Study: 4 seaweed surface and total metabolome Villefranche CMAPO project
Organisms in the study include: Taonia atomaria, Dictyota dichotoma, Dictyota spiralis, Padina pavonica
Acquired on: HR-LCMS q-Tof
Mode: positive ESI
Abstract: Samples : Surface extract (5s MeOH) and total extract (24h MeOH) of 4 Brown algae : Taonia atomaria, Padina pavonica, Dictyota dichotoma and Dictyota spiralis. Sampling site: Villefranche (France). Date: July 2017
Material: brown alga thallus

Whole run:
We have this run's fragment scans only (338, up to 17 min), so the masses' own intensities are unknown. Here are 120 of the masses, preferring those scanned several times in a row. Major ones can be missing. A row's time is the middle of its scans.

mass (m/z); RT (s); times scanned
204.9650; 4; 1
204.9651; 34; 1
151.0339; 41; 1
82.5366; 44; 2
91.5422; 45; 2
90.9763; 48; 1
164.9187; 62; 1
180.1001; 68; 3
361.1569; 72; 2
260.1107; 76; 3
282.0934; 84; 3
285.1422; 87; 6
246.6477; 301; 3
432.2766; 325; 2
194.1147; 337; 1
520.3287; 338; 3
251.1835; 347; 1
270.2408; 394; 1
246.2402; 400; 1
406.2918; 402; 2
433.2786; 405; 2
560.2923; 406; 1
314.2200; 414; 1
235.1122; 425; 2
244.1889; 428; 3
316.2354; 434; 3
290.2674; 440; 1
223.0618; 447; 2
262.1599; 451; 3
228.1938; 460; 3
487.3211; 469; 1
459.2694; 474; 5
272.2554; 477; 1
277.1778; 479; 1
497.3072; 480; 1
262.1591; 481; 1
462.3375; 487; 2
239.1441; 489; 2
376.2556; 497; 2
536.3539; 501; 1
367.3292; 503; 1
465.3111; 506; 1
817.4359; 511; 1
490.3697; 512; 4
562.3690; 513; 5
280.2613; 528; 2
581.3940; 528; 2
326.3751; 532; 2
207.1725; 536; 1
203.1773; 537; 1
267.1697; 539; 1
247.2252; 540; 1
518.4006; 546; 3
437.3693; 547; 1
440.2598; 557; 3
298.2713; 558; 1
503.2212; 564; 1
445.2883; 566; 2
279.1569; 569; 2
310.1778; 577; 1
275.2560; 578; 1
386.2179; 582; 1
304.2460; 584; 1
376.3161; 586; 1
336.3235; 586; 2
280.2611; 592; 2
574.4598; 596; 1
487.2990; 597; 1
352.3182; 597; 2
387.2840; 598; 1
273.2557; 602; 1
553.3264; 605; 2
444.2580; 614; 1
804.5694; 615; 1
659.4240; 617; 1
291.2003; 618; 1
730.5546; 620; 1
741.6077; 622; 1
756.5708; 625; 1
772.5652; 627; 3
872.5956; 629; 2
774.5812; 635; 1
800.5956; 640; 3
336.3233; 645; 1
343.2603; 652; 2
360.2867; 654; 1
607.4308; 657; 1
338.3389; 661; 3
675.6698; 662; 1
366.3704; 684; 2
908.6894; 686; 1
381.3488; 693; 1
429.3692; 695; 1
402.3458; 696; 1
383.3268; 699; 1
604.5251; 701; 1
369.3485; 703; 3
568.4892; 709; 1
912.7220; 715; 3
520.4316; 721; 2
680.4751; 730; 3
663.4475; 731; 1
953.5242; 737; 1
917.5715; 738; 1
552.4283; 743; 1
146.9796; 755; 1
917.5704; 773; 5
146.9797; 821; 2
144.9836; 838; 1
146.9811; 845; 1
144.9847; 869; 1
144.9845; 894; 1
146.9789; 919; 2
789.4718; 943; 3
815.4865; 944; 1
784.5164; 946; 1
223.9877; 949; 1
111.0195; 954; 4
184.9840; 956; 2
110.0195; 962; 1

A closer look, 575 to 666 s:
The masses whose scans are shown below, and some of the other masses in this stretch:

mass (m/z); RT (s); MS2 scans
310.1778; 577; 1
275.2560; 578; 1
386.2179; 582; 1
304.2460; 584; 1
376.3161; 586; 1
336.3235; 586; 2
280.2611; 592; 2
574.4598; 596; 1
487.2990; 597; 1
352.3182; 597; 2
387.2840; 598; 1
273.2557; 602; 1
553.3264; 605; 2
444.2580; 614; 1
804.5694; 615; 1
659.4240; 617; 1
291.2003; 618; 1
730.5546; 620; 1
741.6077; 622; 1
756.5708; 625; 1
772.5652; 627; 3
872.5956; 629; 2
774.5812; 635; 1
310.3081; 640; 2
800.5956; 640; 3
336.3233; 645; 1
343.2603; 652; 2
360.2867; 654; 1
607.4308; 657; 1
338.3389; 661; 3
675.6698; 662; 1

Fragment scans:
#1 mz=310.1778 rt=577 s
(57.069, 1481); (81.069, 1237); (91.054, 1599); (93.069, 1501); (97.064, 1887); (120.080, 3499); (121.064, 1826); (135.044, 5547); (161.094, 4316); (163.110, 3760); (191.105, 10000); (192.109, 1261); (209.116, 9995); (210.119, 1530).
Tentative composition C20H24NO2+. Confidence 0.57.
Peak assignments: m/z 57.069 C4H9+; m/z 81.069 C6H9+; m/z 91.054 C7H7+; m/z 93.069 C7H9+; m/z 97.064 C6H9O+; m/z 120.080 C8H10N+; m/z 121.064 C8H9O+; m/z 135.044 C8H7O2+; m/z 161.094 C11H13O+; m/z 163.110 C11H15O+; m/z 191.105 C12H15O2+

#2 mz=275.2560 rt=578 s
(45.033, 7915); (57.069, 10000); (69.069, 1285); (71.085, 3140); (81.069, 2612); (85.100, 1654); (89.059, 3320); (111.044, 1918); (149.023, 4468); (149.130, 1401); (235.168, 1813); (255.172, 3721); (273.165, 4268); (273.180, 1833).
Tentative composition C16H35O3+. Confidence 0.79.
Peak assignments: m/z 45.033 C2H5O+; m/z 57.069 C4H9+; m/z 69.069 C5H9+; m/z 71.085 C5H11+; m/z 81.069 C6H9+; m/z 85.100 C6H13+

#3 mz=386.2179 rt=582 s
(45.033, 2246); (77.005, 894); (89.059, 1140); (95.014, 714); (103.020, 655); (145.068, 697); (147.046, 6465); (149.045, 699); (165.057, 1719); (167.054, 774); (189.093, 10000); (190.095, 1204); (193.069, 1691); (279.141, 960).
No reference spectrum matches. No formula scored well. Small ions: 89.059 C4H9O2+, 45.033 C2H5O+.

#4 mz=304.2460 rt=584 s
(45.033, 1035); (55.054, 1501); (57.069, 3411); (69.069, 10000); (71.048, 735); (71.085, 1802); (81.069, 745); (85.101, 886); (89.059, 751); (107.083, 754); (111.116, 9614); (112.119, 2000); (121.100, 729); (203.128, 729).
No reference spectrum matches. Formula candidates: C16H34NO4+, score 0.72. If C16H34NO4+: assigned product ions: 203.128 C10H19O4+, 121.100 C9H13+, 111.116 C8H15+, 85.101 C6H13+, 81.069 C6H9+, 71.085 C5H11+, 71.048 C4H7O+, 69.069 C5H9+, 57.069 C4H9+, 55.054 C4H7+, 45.033 C2H5O+.

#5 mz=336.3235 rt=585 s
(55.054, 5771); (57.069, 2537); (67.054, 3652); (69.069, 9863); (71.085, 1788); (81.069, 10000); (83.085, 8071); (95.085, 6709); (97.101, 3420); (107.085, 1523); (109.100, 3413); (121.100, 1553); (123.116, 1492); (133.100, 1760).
The ion is C22H42NO+. Confidence 0.99.
Peak assignments: m/z 55.054 C4H7+; m/z 57.069 C4H9+; m/z 67.054 C5H7+; m/z 69.069 C5H9+; m/z 71.085 C5H11+; m/z 81.069 C6H9+; m/z 83.085 C6H11+; m/z 95.085 C7H11+; m/z 97.101 C7H13+; m/z 107.085 C8H11+; m/z 109.100 C8H13+; m/z 121.100 C9H13+; m/z 123.116 C9H15+; m/z 133.100 C10H13+

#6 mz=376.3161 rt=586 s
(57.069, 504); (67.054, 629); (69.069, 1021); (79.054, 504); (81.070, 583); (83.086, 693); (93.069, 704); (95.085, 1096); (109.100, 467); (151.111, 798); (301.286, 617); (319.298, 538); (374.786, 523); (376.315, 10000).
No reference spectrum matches. Formula candidates: C24H42NO2+, score 0.39. Neutral losses: C2H5NO2 to 301.286. Small ions: 151.111 C10H15O+, 109.100 C8H13+, 95.085 C7H11+, 93.069 C7H9+, 83.086 C6H11+, 81.070 C6H9+, 79.054 C6H7+, 69.069 C5H9+, 67.054 C5H7+, 57.069 C4H9+.

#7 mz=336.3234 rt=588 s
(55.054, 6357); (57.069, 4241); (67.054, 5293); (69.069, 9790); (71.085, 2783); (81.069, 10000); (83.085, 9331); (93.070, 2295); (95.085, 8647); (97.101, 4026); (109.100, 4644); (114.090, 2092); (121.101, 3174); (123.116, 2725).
The ion is C22H42NO+. Confidence 0.99.
Peak assignments: m/z 55.054 C4H7+; m/z 57.069 C4H9+; m/z 67.054 C5H7+; m/z 69.069 C5H9+; m/z 71.085 C5H11+; m/z 81.069 C6H9+; m/z 83.085 C6H11+; m/z 93.070 C7H9+; m/z 95.085 C7H11+; m/z 97.101 C7H13+; m/z 109.100 C8H13+; m/z 114.090 C6H12NO+; m/z 121.101 C9H13+; m/z 123.116 C9H15+

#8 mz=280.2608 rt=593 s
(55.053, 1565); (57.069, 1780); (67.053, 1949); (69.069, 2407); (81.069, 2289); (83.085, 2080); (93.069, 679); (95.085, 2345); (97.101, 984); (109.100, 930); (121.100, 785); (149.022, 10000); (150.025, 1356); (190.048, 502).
The ion is C18H34NO+. Confidence 0.96.
Peak assignments: m/z 55.053 C4H7+; m/z 57.069 C4H9+; m/z 67.053 C5H7+; m/z 69.069 C5H9+; m/z 81.069 C6H9+; m/z 83.085 C6H11+; m/z 93.069 C7H9+; m/z 95.085 C7H11+; m/z 97.101 C7H13+; m/z 109.100 C8H13+; m/z 121.100 C9H13+

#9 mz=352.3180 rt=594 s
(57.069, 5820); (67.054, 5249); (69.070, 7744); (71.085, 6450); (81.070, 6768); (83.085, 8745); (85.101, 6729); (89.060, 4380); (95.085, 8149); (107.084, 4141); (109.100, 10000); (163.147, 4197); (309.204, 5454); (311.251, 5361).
The ion is C22H42NO2+. Confidence 0.96.
Peak assignments: m/z 57.069 C4H9+; m/z 67.054 C5H7+; m/z 69.070 C5H9+; m/z 71.085 C5H11+; m/z 81.070 C6H9+; m/z 83.085 C6H11+; m/z 85.101 C6H13+; m/z 95.085 C7H11+; m/z 107.084 C8H11+; m/z 109.100 C8H13+; m/z 163.147 C12H19+

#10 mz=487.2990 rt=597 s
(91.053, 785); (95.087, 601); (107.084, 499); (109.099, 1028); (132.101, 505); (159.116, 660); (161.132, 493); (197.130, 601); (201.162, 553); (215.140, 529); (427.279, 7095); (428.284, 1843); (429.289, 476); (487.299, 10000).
Tentative composition C27H44NaO6+. Confidence 0.87.
Peak assignments: m/z 107.084 C8H11+; m/z 159.116 C12H15+; m/z 161.132 C12H17+; m/z 201.162 C15H21+; m/z 215.140 C13H20NaO+; m/z 427.279 C25H40NaO4+; m/z 487.299 precursor

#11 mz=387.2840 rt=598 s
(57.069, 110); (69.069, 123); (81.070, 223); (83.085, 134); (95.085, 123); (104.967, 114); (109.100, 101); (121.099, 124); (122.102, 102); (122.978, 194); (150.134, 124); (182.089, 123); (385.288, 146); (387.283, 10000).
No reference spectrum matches. No formula scored well. Small ions: 109.100 C8H13+, 95.085 C7H11+, 83.085 C6H11+, 81.070 C6H9+, 69.069 C5H9+, 57.069 C4H9+.

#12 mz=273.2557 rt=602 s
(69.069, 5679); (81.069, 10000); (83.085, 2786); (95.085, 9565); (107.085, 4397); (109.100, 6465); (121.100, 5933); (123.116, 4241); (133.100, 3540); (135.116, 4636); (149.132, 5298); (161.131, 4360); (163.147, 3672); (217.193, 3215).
The ion is C20H33+. Confidence 1.00.
Peak assignments: m/z 69.069 C5H9+; m/z 81.069 C6H9+; m/z 83.085 C6H11+; m/z 95.085 C7H11+; m/z 107.085 C8H11+; m/z 109.100 C8H13+; m/z 121.100 C9H13+; m/z 123.116 C9H15+; m/z 133.100 C10H13+; m/z 135.116 C10H15+; m/z 149.132 C11H17+; m/z 161.131 C12H17+; m/z 163.147 C12H19+; m/z 217.193 C16H25+

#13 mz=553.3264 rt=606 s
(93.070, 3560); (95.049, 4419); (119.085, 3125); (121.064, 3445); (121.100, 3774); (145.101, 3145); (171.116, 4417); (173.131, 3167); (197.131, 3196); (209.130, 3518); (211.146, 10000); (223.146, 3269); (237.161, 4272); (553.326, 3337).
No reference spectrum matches. Formula candidates: C37H45O4+, score 0.53. Top candidate: [M+H]+ of C37H44O4. If C37H45O4+: fragment formulas: 237.161 C18H21+, 223.146 C17H19+, 211.146 C16H19+, 209.130 C16H17+, 197.131 C15H17+, 173.131 C13H17+, 171.116 C13H15+, 145.101 C11H13+, 121.100 C9H13+, 121.064 C8H9O+, 119.085 C9H11+, 95.049 C6H7O+, 93.070 C7H9+.

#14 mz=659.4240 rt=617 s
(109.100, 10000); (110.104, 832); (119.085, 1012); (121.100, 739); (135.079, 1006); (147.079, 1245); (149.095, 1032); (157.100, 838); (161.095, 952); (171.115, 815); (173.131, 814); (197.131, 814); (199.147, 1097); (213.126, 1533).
[M+H]+ of C42H58O6, probably Fucoxanthin, CC(=O)OC1CC(C)(C)C(=C=CC(C)=CC=CC(C)=CC=CC=C(C)C=CC=C(C)C(=O)CC23OC2(C)CC(O)CC3(C)C)C(C)(O)C1. Confidence 0.86. Likely class: Prenol lipids.
Ranked candidates for C42H58O6 [M+H]+: Fucoxanthin, CC(=O)OC1CC(C)(C)C(=C=CC(C)=CC=CC(C)=CC=CC=C(C)C=CC=C(C)C(=O)CC23OC2(C)CC(O)CC3(C)C)C(C)(O)C1, p=0.86; none of these, p=0.14
Peak assignments: m/z 109.100 C8H13+; m/z 119.085 C9H11+; m/z 121.100 C9H13+; m/z 135.079 C9H11O+; m/z 147.079 C10H11O+; m/z 149.095 C10H13O+; m/z 157.100 C12H13+; m/z 161.095 C11H13O+; m/z 171.115 C13H15+; m/z 173.131 C13H17+; m/z 197.131 C15H17+; m/z 199.147 C15H19+; m/z 213.126 C15H17O+

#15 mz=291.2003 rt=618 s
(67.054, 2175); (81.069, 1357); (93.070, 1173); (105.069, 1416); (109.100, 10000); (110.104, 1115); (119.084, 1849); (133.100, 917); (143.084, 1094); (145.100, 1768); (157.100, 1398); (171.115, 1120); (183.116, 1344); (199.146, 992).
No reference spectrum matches. No formula scored well. Small ions: 81.069 C6H9+, 67.054 C5H7+.

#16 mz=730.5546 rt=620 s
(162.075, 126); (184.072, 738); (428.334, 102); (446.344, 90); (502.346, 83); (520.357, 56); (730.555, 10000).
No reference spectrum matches. Formula candidates: C42H77NNaO7+, score 0.12.

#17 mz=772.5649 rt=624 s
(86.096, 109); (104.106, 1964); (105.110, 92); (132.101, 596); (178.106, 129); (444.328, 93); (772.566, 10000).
DGCC 36:6, C46H77NO8, [M+H]+ (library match). Belongs to DGCC betaine lipid.
Peak assignments: m/z 104.106 C5H14NO+; m/z 132.101 C6H14NO2+; m/z 178.106 C7H16NO4+; m/z 444.328 C24H46NO6+; m/z 772.566 precursor

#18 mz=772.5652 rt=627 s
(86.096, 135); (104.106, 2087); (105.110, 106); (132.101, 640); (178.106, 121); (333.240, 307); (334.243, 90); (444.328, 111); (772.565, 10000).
Level 3: C46H77NO8 | [M+H]+ | DGCC 36:6 or isomer. Compound class: DGCC betaine lipid.
Peak assignments: m/z 104.106 C5H14NO+; m/z 132.101 C6H14NO2+; m/z 178.106 C7H16NO4+; m/z 444.328 C24H46NO6+; m/z 772.565 precursor

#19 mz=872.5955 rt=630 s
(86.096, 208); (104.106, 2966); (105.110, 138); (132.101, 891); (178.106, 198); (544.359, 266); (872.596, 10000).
Tentative composition C54H82NO8+.
Peak assignments: m/z 86.096 C5H12N+; m/z 104.106 C5H14NO+; m/z 132.101 C6H14NO2+; m/z 178.106 C7H16NO4+; m/z 544.359 C32H50NO6+; m/z 872.596 precursor

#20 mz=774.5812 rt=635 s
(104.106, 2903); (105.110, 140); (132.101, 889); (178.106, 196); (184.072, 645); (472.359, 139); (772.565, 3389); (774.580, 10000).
The ion is C46H80NO8+. Confidence 0.99. Likely class: Glycerolipids.
Peak assignments: m/z 104.106 C5H14NO+; m/z 132.101 C6H14NO2+; m/z 178.106 C7H16NO4+; m/z 472.359 C26H50NO6+; m/z 774.580 precursor

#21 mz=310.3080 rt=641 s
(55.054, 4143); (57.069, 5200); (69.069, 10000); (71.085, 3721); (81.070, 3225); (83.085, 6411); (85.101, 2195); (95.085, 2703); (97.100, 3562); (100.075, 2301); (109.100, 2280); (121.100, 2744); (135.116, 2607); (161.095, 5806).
C20H40NO+; most likely C20H39NO as [M+H]+. No structure assigned. Confidence 0.71.
Peak assignments: m/z 55.054 C4H7+; m/z 57.069 C4H9+; m/z 69.069 C5H9+; m/z 71.085 C5H11+; m/z 81.070 C6H9+; m/z 83.085 C6H11+; m/z 85.101 C6H13+; m/z 95.085 C7H11+; m/z 97.100 C7H13+; m/z 100.075 C5H10NO+; m/z 109.100 C8H13+; m/z 121.100 C9H13+; m/z 135.116 C10H15+

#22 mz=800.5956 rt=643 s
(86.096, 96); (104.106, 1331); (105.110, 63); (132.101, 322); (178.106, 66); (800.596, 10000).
Tentative composition C48H82NO8+.
Peak assignments: m/z 86.096 C5H12N+; m/z 104.106 C5H14NO+; m/z 132.101 C6H14NO2+; m/z 178.106 C7H16NO4+; m/z 800.596 precursor

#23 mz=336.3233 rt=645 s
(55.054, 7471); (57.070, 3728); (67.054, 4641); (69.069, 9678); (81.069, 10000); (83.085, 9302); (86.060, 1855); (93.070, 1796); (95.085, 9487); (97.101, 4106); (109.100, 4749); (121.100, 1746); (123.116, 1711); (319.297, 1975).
A weak lead: FA 22:2 amide, C22H41NO, [M+H]+. Confidence 0.91.
Peak assignments: m/z 55.054 C4H7+; m/z 57.070 C4H9+; m/z 67.054 C5H7+; m/z 69.069 C5H9+; m/z 81.069 C6H9+; m/z 83.085 C6H11+; m/z 86.060 C4H8NO+; m/z 93.070 C7H9+; m/z 95.085 C7H11+; m/z 97.101 C7H13+; m/z 109.100 C8H13+; m/z 121.100 C9H13+; m/z 123.116 C9H15+; m/z 319.297 C22H39O+

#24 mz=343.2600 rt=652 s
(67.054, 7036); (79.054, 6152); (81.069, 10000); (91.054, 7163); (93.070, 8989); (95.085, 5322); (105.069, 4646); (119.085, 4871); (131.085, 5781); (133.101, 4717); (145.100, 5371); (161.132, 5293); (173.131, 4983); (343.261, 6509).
Level 3: related to the [M+H]+ ion of 2-Androstenone, CC12CCC3C(CCC4CC=CCC43C)C1CCC2=O, with +C4H6O (+70.0419 Da). That gives C23H34O2 ([M+H]+). The link is tentative.
Peak assignments: m/z 67.054 C5H7+; m/z 79.054 C6H7+; m/z 81.069 C6H9+; m/z 91.054 C7H7+; m/z 93.070 C7H9+; m/z 95.085 C7H11+; m/z 105.069 C8H9+; m/z 119.085 C9H11+; m/z 131.085 C10H11+; m/z 133.101 C10H13+; m/z 145.100 C11H13+; m/z 161.132 C12H17+; m/z 173.131 C13H17+; m/z 343.261 precursor

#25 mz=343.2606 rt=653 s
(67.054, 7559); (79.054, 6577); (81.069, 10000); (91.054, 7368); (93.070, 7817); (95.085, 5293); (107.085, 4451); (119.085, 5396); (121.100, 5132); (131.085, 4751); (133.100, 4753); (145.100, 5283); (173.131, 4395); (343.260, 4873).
The ion is C23H35O2+. Confidence 1.00. Likely class: Fatty Acyls.
Peak assignments: m/z 67.054 C5H7+; m/z 79.054 C6H7+; m/z 81.069 C6H9+; m/z 91.054 C7H7+; m/z 93.070 C7H9+; m/z 95.085 C7H11+; m/z 107.085 C8H11+; m/z 119.085 C9H11+; m/z 121.100 C9H13+; m/z 131.085 C10H11+; m/z 133.100 C10H13+; m/z 145.100 C11H13+; m/z 173.131 C13H17+; m/z 343.260 precursor

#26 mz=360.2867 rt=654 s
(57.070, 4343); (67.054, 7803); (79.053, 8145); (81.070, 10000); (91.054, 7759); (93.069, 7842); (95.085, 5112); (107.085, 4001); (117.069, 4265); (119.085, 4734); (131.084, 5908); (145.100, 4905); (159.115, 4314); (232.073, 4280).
Appears at about the same time as scan 24, and the two masses fit one molecule, C23H34O2, as [M+H]+ there and [M+NH4]+ here. That would make the ion C23H38NO2+.
Peak assignments: m/z 57.070 C4H9+; m/z 67.054 C5H7+; m/z 79.053 C6H7+; m/z 81.070 C6H9+; m/z 91.054 C7H7+; m/z 93.069 C7H9+; m/z 95.085 C7H11+; m/z 107.085 C8H11+; m/z 117.069 C9H9+; m/z 119.085 C9H11+; m/z 131.084 C10H11+; m/z 145.100 C11H13+; m/z 159.115 C12H15+

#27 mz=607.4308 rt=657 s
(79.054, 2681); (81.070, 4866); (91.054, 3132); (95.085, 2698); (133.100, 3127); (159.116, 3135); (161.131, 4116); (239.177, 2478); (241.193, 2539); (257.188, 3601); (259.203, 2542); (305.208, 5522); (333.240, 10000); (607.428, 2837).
Tentative composition C39H59O5+.
Peak assignments: m/z 79.054 C6H7+; m/z 81.070 C6H9+; m/z 91.054 C7H7+; m/z 95.085 C7H11+; m/z 133.100 C10H13+; m/z 159.116 C12H15+; m/z 161.131 C12H17+; m/z 239.177 C18H23+; m/z 241.193 C18H25+; m/z 257.188 C18H25O+; m/z 259.203 C18H27O+; m/z 305.208 C19H29O3+; m/z 333.240 C21H33O3+; m/z 607.428 precursor

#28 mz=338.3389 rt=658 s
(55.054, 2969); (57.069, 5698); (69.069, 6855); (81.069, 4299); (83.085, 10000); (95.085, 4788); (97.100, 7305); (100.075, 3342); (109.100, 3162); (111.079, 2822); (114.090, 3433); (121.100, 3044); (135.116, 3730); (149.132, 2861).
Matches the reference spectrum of FA 22:1 amide: C22H43NO, ion [M+H]+. Belongs to fatty acid amide.
Peak assignments: m/z 55.054 C4H7+; m/z 57.069 C4H9+; m/z 69.069 C5H9+; m/z 81.069 C6H9+; m/z 83.085 C6H11+; m/z 95.085 C7H11+; m/z 97.100 C7H13+; m/z 100.075 C5H10NO+; m/z 109.100 C8H13+; m/z 111.079 C7H11O+; m/z 114.090 C6H12NO+; m/z 121.100 C9H13+; m/z 135.116 C10H15+; m/z 149.132 C11H17+

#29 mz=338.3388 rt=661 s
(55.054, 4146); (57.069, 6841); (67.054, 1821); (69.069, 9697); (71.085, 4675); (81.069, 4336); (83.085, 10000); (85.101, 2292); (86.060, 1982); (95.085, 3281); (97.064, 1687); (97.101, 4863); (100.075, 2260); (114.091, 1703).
The ion is C22H44NO+. Confidence 1.00. Likely class: Fatty Acyls.
Peak assignments: m/z 55.054 C4H7+; m/z 57.069 C4H9+; m/z 67.054 C5H7+; m/z 69.069 C5H9+; m/z 71.085 C5H11+; m/z 81.069 C6H9+; m/z 83.085 C6H11+; m/z 85.101 C6H13+; m/z 86.060 C4H8NO+; m/z 95.085 C7H11+; m/z 97.064 C6H9O+; m/z 97.101 C7H13+; m/z 100.075 C5H10NO+; m/z 114.091 C6H12NO+

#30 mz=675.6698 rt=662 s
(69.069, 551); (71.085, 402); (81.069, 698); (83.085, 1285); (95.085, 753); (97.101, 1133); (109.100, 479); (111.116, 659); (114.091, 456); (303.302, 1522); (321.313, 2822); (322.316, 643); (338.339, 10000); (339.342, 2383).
Elutes with scan 28, and together they fit one molecule, C22H43NO, as [M+H]+ there and [2M+H]+ here. The ion is then C44H87N2O2+.
Peak assignments: m/z 69.069 C5H9+; m/z 71.085 C5H11+; m/z 81.069 C6H9+; m/z 83.085 C6H11+; m/z 95.085 C7H11+; m/z 97.101 C7H13+; m/z 109.100 C8H13+; m/z 111.116 C8H15+; m/z 114.091 C6H12NO+; m/z 303.302 C22H39+; m/z 321.313 C22H41O+; m/z 338.339 C22H44NO+

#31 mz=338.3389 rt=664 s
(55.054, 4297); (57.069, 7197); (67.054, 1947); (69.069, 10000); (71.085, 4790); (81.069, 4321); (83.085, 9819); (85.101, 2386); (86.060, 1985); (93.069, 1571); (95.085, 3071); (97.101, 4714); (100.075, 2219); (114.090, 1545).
Lipid FA 22:1 amide (C22H43NO, [M+H]+), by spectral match. Compound class: fatty acid amide.
Peak assignments: m/z 55.054 C4H7+; m/z 57.069 C4H9+; m/z 67.054 C5H7+; m/z 69.069 C5H9+; m/z 71.085 C5H11+; m/z 81.069 C6H9+; m/z 83.085 C6H11+; m/z 85.101 C6H13+; m/z 86.060 C4H8NO+; m/z 93.069 C7H9+; m/z 95.085 C7H11+; m/z 97.101 C7H13+; m/z 100.075 C5H10NO+; m/z 114.090 C6H12NO+

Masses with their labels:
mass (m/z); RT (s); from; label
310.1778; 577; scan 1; tentatively C20H24NO2+
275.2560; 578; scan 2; tentatively C16H35O3+
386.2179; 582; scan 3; not assigned
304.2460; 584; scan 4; not assigned
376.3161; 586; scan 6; not assigned
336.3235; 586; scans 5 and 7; C22H42NO+
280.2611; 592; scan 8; C18H34NO+
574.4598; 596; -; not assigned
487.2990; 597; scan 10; tentatively C27H44NaO6+
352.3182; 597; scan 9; C22H42NO2+
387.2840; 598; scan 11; not assigned
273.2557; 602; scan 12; C20H33+
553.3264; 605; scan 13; not assigned
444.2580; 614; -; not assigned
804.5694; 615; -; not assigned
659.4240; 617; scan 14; likely Fucoxanthin, C42H58O6 [M+H]+
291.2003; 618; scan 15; not assigned
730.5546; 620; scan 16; not assigned
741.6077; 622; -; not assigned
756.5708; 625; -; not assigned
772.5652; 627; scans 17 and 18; putatively DGCC 36:6, C46H77NO8 [M+H]+
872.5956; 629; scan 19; tentatively C54H82NO8+
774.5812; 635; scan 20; C46H80NO8+
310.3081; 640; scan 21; probably C20H39NO [M+H]+
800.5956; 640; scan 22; tentatively C48H82NO8+
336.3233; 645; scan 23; tentatively FA 22:2 amide, C22H41NO [M+H]+, usually a lab contaminant
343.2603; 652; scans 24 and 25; probably C23H34O2 [M+H]+
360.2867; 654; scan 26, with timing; probably [M+NH4]+ of the molecule that gives 343.2603 (C23H34O2)
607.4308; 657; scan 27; tentatively C39H59O5+
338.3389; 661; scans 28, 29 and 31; putatively FA 22:1 amide, C22H43NO [M+H]+, usually a lab contaminant
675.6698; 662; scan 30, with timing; probably [2M+H]+ of the molecule that gives 338.3389 (putatively FA 22:1 amide), usually a lab contaminant

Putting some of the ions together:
- At 652 s, 2 masses probably come from one molecule, C23H34O2: 343.2603 [M+H]+ and 360.2867 [M+NH4]+.
- At 661 s, 2 masses probably come from one molecule, putatively FA 22:1 amide (C22H43NO), usually a lab contaminant: 338.3389 [M+H]+ and 675.6698 [2M+H]+.